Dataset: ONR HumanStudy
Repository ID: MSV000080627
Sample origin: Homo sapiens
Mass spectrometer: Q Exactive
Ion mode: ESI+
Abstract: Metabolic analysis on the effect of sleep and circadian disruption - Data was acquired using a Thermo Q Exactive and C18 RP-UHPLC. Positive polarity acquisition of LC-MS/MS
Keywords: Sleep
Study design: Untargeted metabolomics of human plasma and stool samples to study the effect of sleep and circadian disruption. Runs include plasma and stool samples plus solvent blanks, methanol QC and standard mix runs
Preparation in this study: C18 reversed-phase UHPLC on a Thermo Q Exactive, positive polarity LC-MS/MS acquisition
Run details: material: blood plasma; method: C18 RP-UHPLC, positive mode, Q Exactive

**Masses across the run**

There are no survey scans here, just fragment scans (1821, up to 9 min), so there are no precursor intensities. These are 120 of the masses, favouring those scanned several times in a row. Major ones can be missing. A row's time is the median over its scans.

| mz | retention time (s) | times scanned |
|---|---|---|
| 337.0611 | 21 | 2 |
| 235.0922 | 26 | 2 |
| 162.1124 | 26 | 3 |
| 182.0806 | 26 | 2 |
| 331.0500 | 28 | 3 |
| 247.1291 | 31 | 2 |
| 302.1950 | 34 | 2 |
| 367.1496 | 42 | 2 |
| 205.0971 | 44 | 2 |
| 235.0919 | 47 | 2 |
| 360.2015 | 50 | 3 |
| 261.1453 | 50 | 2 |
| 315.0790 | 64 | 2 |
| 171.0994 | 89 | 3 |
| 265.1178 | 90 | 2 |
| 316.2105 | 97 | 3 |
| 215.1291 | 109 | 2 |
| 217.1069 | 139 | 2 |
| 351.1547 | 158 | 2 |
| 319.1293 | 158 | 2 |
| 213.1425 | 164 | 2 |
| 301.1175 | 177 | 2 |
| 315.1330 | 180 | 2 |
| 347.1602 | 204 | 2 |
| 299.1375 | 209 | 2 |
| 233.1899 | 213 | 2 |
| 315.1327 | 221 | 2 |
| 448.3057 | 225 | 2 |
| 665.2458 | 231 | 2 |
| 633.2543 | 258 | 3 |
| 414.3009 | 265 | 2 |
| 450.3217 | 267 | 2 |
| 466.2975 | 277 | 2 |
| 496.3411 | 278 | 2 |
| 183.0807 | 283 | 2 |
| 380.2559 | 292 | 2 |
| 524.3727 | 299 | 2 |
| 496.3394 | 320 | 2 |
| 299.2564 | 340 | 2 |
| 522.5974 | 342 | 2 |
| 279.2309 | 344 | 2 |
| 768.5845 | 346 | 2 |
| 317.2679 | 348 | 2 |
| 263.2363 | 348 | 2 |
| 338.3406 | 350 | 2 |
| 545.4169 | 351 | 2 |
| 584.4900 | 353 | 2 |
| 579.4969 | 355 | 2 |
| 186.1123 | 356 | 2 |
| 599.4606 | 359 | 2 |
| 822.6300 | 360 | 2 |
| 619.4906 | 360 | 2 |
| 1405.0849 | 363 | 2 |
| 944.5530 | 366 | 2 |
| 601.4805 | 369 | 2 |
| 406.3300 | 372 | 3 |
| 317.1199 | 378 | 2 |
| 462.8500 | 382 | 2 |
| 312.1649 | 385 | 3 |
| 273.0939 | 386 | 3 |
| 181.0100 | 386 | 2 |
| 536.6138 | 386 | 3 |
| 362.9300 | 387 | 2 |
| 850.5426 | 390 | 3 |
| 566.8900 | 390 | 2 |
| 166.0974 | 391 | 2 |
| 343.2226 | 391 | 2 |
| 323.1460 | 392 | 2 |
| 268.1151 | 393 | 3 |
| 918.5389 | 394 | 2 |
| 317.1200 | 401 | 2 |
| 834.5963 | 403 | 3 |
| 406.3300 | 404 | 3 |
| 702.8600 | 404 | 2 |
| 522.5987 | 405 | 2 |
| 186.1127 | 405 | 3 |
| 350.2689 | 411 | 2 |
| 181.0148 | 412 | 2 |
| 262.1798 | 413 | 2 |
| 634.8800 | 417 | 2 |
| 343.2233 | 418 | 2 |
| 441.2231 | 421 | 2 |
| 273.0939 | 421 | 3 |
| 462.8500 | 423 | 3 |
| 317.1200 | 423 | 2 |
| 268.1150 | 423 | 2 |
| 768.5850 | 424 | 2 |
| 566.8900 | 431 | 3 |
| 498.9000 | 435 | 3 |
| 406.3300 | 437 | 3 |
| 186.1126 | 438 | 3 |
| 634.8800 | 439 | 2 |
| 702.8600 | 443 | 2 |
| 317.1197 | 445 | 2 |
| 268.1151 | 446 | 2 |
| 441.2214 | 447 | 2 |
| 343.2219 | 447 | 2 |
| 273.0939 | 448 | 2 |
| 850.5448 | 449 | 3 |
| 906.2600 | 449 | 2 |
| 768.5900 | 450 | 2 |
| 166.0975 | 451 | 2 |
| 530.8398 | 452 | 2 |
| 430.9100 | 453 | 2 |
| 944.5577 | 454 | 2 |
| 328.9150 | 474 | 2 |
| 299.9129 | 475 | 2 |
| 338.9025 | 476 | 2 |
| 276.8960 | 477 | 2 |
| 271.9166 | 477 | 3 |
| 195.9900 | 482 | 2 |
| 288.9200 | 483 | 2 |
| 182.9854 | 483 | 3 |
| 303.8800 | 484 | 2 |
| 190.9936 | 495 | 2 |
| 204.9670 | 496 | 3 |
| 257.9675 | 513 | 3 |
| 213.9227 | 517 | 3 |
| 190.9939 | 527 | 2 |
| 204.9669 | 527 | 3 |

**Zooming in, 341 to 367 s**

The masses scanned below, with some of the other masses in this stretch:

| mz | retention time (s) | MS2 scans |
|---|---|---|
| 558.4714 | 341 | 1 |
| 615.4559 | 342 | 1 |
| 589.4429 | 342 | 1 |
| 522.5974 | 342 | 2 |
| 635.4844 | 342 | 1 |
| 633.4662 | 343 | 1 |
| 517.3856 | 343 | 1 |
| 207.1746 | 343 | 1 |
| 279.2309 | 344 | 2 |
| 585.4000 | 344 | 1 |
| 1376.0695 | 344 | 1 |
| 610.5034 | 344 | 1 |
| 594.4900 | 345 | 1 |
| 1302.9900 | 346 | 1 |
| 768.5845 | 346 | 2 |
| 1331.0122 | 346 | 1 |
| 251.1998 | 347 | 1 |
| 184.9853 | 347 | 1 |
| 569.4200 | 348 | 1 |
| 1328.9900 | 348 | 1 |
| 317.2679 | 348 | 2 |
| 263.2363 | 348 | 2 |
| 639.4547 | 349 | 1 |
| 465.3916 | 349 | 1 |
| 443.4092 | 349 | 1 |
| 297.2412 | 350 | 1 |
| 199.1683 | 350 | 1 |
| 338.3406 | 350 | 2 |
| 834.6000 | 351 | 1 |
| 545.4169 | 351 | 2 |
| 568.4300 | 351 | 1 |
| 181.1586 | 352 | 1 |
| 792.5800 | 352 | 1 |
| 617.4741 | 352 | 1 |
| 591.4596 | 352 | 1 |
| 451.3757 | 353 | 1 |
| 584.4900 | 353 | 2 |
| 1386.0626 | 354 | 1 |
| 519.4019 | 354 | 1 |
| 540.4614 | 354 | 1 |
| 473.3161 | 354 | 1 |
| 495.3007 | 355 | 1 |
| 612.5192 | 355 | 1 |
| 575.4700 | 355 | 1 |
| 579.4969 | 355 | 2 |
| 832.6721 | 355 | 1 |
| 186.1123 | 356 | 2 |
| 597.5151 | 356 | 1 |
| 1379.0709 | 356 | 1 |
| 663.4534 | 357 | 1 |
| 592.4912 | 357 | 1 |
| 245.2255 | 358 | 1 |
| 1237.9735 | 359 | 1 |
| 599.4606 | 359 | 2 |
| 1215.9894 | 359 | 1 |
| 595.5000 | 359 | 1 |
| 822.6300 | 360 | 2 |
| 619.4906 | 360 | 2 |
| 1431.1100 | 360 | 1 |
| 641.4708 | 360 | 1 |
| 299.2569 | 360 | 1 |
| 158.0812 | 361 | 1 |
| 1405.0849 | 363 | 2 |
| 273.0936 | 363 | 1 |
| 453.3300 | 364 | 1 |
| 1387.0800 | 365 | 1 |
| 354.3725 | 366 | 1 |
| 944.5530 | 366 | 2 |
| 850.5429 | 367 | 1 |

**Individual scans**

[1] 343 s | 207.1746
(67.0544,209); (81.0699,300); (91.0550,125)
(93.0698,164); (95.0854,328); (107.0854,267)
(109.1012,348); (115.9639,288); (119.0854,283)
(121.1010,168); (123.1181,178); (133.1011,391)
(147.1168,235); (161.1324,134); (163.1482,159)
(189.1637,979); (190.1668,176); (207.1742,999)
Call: Peaks explained: 189.1637 C14H21+, 133.1011 C10H13+, 109.1012 C8H13+. Ion formula C14H23O+; adduct and structure open. (p = 1.00)

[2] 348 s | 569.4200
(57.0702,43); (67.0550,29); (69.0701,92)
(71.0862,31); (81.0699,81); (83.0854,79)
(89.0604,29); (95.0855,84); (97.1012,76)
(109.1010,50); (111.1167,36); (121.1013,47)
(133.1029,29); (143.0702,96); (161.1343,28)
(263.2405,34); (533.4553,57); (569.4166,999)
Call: Tentative composition C36H57O5+. A better scan would help confirm this. (p = 0.70)

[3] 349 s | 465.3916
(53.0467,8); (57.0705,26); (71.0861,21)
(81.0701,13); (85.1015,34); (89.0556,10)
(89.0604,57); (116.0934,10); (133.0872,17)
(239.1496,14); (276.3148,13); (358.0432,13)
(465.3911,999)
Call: Likely formula C27H54O4 ([M+Na]+, ion C27H54NaO4+). (p = 0.87) Class: Fatty Acyls. This ion alone may not settle the call.

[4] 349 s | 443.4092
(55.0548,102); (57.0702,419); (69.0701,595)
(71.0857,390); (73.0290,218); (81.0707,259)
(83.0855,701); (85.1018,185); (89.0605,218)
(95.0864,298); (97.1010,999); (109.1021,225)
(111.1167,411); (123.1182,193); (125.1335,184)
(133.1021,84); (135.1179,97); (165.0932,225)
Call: Comes out with scan 3, and the two masses fit one molecule, C27H54O4, as [M+Na]+ there and [M+H]+ here. So this ion is probably C27H55O4+.

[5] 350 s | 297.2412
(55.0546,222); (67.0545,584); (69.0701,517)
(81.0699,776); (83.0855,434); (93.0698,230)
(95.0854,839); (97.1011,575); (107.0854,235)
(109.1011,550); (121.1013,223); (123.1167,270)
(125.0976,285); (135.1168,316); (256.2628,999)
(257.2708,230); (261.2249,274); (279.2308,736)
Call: Fragments: 279.2308 C18H31O2+, 109.1011 C8H13+, 97.1011 C7H13+, 95.0854 C7H11+, 81.0699 C6H9+, 67.0545 C5H7+. Ion formula C18H33O3+; adduct and structure open. (p = 1.00)

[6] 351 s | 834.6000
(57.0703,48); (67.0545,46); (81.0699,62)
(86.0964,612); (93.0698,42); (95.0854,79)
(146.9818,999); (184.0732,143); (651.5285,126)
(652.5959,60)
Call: Fragment formulas: 146.9818 C2H5NaO4P+, 95.0854 C7H11+, 86.0964 C5H12N+, 81.0699 C6H9+. Likely formula C46H86NO8P ([M+Na]+, ion C46H86NNaO8P+). (p = 0.82) Class: Glycerophospholipids.

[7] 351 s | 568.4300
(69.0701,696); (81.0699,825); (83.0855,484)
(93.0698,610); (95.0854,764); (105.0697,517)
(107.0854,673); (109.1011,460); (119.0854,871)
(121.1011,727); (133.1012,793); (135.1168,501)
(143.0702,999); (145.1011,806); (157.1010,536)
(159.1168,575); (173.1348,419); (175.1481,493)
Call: Tentative formulas, best first: C31H58N3O6+ 0.15. Low-mass fragments fit 145.1011 C11H13+, 133.1012 C10H13+, 119.0854 C9H11+, 95.0854 C7H11+, 81.0699 C6H9+.

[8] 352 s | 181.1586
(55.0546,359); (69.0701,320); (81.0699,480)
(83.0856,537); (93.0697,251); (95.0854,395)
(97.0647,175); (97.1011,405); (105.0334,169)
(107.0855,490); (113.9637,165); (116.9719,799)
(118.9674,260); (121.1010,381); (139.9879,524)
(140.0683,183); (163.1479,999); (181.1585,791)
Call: Assigned ions: 163.1479 C12H19+, 107.0855 C8H11+, 83.0856 C6H11+, 81.0699 C6H9+. Ion formula C12H21O+; adduct and structure open. (p = 1.00)

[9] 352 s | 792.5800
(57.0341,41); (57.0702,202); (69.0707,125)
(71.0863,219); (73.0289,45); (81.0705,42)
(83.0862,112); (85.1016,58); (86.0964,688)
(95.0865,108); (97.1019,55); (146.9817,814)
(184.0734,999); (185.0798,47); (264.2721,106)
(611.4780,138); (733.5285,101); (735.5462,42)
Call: Likely the lipid PC 34:1;O2 (C42H82NO10P, [M+H]+). A better scan would help confirm this. (p = 0.84)

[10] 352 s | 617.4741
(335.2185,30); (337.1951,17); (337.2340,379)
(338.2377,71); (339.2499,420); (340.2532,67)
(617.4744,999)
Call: Assigned ions: 339.2499 C18H36NaO4+, 337.2340 C18H34NaO4+, 335.2185 C18H32NaO4+. Tentative composition C36H66NaO6+. (p = 0.68)

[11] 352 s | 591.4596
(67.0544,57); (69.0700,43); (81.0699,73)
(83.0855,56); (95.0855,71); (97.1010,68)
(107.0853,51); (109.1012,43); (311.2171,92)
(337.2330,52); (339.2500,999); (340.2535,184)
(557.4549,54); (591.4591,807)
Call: Tentative composition C36H63O6+. A better scan would help confirm this.

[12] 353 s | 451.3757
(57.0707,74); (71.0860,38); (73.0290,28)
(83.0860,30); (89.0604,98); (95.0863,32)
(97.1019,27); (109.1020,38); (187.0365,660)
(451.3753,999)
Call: Tentative composition C28H51O4+. A better scan would help confirm this.

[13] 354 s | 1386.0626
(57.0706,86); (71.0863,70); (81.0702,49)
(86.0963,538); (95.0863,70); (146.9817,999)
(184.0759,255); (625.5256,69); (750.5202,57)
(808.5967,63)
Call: Low-mass fragments fit 95.0863 C7H11+, 86.0963 C5H12N+, 71.0863 C5H11+, 57.0706 C4H9+.

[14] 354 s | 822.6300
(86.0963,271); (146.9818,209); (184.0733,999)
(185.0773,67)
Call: Fragment formulas: 184.0733 C5H15NO4P+, 86.0963 C5H12N+. Likely the lipid PC O-40:5 (C48H88NO7P, [M+H]+). (p = 0.87)

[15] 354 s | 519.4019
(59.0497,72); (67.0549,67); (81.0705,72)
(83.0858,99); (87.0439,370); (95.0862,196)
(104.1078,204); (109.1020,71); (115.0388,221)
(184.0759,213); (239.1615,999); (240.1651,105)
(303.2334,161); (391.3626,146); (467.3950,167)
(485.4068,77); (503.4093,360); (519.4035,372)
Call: Low-mass fragments fit 115.0388 C5H7O3+, 104.1078 C5H14NO+, 95.0862 C7H11+, 87.0439 C4H7O2+, 83.0858 C6H11+.

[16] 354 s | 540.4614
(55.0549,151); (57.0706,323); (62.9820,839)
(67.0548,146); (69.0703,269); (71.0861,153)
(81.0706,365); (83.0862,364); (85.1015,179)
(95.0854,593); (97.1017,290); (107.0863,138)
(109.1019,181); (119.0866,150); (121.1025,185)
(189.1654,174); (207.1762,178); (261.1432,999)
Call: Tentative composition C32H62NO5+. The call may need more than this one scan. (p = 0.61)

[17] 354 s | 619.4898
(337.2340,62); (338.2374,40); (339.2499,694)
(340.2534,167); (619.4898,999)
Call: Tentative composition C36H68NaO6+. (p = 0.61)

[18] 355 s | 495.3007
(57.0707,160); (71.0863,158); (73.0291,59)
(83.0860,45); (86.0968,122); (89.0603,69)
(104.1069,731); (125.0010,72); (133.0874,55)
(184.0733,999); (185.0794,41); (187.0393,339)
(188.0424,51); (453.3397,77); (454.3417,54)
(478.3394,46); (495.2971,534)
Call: Low-mass fragments fit 104.1069 C5H14NO+, 89.0603 C4H9O2+, 86.0968 C5H12N+, 71.0863 C5H11+, 57.0707 C4H9+.

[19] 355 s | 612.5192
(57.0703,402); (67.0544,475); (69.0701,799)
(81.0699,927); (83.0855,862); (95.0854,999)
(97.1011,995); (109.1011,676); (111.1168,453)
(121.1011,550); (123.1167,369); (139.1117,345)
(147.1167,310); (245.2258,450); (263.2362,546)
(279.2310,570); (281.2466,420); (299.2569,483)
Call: Fragments: 97.1011 C7H13+, 95.0854 C7H11+, 83.0855 C6H11+, 81.0699 C6H9+. Likely the lipid FA 36:3;O4 (C36H66O6, [M+NH4]+). (p = 0.80)

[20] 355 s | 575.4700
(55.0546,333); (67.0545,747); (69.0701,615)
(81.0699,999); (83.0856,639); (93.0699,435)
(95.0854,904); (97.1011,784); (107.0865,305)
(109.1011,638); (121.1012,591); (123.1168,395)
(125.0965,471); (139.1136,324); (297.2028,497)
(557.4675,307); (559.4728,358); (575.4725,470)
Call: Tentative composition C36H63O5+. A better scan would help confirm this. (p = 0.60)

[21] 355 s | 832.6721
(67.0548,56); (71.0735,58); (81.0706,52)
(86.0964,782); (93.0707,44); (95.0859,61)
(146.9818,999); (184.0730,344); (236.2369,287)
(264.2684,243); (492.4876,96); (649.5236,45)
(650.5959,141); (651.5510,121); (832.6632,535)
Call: Low-mass fragments fit 95.0859 C7H11+, 86.0964 C5H12N+, 81.0706 C6H9+, 67.0548 C5H7+.

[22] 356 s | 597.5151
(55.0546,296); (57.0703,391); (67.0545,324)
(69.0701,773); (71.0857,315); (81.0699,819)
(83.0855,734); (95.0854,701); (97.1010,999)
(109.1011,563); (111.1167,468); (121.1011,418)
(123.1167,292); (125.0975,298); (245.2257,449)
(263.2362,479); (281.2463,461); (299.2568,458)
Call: Low-mass fragments fit 97.1010 C7H13+, 95.0854 C7H11+, 83.0855 C6H11+, 81.0699 C6H9+, 69.0701 C5H9+.

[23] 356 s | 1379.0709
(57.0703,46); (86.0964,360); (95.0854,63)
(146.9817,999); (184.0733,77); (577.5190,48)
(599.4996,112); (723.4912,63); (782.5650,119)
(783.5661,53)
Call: Low-mass fragments fit 95.0854 C7H11+, 86.0964 C5H12N+.

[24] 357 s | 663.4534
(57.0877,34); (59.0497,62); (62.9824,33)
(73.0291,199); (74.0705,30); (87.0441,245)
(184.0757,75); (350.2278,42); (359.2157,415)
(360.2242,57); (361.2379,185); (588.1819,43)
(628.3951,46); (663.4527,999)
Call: Low-mass fragments fit 87.0441 C4H7O2+, 74.0705 C2H8N3+, 73.0291 C3H5O2+, 59.0497 C3H7O+.

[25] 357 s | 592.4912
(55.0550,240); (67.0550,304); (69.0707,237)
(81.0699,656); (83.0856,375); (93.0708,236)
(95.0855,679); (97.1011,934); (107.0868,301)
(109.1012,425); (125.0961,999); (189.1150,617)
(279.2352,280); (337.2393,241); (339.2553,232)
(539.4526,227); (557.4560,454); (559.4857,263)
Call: Tentative composition C36H66NO5+. This ion alone may not settle the call. (p = 0.54)

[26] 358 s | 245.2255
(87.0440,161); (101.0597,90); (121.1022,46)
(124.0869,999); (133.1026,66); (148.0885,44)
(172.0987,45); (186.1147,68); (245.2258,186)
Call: Tentative composition C18H29+. The call may need more than this one scan. Some main peaks are unassigned, so the spectrum may be mixed.

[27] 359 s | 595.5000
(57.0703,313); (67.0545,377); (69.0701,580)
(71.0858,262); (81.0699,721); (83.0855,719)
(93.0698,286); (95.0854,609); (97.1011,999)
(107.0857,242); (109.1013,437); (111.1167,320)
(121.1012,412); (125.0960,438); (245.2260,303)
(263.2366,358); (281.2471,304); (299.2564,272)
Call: Low-mass fragments fit 97.1011 C7H13+, 95.0854 C7H11+, 83.0855 C6H11+, 81.0699 C6H9+, 69.0701 C5H9+.

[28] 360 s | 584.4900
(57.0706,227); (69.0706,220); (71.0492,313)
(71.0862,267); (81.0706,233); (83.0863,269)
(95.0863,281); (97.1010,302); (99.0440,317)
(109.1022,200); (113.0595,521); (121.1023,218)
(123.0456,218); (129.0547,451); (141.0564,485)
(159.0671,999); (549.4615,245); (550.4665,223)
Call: Tentative formulas, best first: C34H66NO6+ 0.46. Low-mass fragments fit 129.0547 C6H9O3+, 97.1010 C7H13+, 95.0863 C7H11+, 83.0863 C6H11+, 71.0862 C5H11+.

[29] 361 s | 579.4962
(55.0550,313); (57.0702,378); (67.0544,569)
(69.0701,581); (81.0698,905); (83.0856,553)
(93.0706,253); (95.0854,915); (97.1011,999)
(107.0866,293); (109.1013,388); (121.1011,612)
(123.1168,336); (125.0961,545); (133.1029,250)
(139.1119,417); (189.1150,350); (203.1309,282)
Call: Assigned ions: 121.1011 C9H13+, 97.1011 C7H13+, 95.0854 C7H11+, 81.0698 C6H9+, 69.0701 C5H9+, 67.0544 C5H7+. Ion formula C36H67O5+; adduct and structure open. (p = 0.96)

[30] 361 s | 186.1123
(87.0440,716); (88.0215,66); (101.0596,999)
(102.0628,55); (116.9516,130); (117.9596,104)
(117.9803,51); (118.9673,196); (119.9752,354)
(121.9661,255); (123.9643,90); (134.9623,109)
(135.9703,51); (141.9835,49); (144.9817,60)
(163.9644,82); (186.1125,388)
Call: Ion formula C9H16NO3+; adduct and structure open. A better scan would help confirm this. (p = 0.97)

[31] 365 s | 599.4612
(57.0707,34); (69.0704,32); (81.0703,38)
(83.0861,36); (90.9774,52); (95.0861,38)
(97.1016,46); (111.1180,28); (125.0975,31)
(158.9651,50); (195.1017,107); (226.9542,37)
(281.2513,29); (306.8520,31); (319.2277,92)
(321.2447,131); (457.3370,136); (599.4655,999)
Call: Low-mass fragments fit 97.1016 C7H13+, 95.0861 C7H11+, 83.0861 C6H11+, 81.0703 C6H9+, 57.0707 C4H9+.

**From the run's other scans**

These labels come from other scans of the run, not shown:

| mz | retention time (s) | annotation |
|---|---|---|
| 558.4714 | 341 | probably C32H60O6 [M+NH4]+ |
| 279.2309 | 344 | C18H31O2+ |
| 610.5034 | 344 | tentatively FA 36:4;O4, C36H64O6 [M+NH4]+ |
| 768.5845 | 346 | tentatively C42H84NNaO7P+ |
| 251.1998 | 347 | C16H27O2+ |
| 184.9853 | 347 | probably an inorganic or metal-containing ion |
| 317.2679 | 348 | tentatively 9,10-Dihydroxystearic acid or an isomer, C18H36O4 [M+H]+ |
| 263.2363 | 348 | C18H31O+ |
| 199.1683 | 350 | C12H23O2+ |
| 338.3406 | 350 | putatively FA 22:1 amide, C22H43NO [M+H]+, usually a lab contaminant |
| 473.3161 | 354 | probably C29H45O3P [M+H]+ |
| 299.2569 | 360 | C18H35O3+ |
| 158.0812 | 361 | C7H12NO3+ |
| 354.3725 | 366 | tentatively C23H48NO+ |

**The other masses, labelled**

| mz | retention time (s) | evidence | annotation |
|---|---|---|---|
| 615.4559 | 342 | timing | probably [M+Na]+ of the molecule that gives 610.5034 (tentatively FA 36:4;O4) |
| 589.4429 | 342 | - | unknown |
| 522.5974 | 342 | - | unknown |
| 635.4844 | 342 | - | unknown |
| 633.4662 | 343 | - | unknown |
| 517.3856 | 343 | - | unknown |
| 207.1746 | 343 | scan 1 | C14H23O+ |
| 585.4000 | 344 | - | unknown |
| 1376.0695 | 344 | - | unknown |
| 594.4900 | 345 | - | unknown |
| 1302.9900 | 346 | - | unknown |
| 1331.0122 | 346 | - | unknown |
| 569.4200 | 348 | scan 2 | tentatively C36H57O5+ |
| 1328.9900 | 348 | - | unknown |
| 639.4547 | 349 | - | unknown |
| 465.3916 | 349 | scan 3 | probably C27H54O4 [M+Na]+ |
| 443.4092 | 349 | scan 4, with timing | probably [M+H]+ of the molecule that gives 465.3916 (C27H54O4) |
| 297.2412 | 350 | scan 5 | C18H33O3+ |
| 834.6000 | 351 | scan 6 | probably C46H86NO8P [M+Na]+ |
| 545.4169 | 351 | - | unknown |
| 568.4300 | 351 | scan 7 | unknown |
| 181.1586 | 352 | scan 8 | C12H21O+ |
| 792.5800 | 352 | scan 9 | likely PC 34:1;O2, C42H82NO10P [M+H]+ |
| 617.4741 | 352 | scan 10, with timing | probably [M+Na]+ of the molecule that gives 612.5192 (likely FA 36:3;O4) |
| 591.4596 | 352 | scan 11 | tentatively C36H63O6+ |
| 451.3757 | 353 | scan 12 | tentatively C28H51O4+ |
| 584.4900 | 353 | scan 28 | unknown |
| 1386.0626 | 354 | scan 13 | unknown |
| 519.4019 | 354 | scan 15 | unknown |
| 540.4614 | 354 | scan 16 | tentatively C32H62NO5+ |
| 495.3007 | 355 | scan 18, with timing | probably [M+Na]+ of the molecule that gives 473.3161 (C29H45O3P) |
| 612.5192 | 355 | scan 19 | likely FA 36:3;O4, C36H66O6 [M+NH4]+ |
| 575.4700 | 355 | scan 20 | tentatively C36H63O5+ |
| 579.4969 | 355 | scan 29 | C36H67O5+ |
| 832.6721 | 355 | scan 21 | unknown |
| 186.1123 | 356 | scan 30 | probably C9H16NO3+ |
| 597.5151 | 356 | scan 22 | unknown |
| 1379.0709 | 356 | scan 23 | unknown |
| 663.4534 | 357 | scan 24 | unknown |
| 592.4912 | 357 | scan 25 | tentatively C36H66NO5+ |
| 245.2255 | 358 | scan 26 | tentatively C18H29+ (the spectrum may be mixed) |
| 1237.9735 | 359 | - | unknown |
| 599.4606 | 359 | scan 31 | unknown |
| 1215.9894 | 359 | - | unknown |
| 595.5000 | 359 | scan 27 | unknown |
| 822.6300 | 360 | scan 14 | likely PC O-40:5, C48H88NO7P [M+H]+ |
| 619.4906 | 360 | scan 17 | tentatively C36H68NaO6+ |
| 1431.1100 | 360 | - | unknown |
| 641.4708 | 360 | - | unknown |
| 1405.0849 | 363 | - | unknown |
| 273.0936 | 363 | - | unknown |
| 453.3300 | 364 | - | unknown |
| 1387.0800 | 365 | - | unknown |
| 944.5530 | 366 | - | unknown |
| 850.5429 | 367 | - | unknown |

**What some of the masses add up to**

- At 344 s, 2 masses probably come from one molecule, tentatively FA 36:4;O4 (C36H64O6): 610.5034 [M+NH4]+ and 615.4559 [M+Na]+.
- At 349 s, 2 masses probably come from one molecule, C27H54O4: 465.3916 [M+Na]+ and 443.4092 [M+H]+.
- At 354 s, 2 masses probably come from one molecule, C29H45O3P: 473.3161 [M+H]+ and 495.3007 [M+Na]+.
- At 355 s, 2 masses probably come from one molecule, likely FA 36:3;O4 (C36H66O6): 612.5192 [M+NH4]+ and 617.4741 [M+Na]+.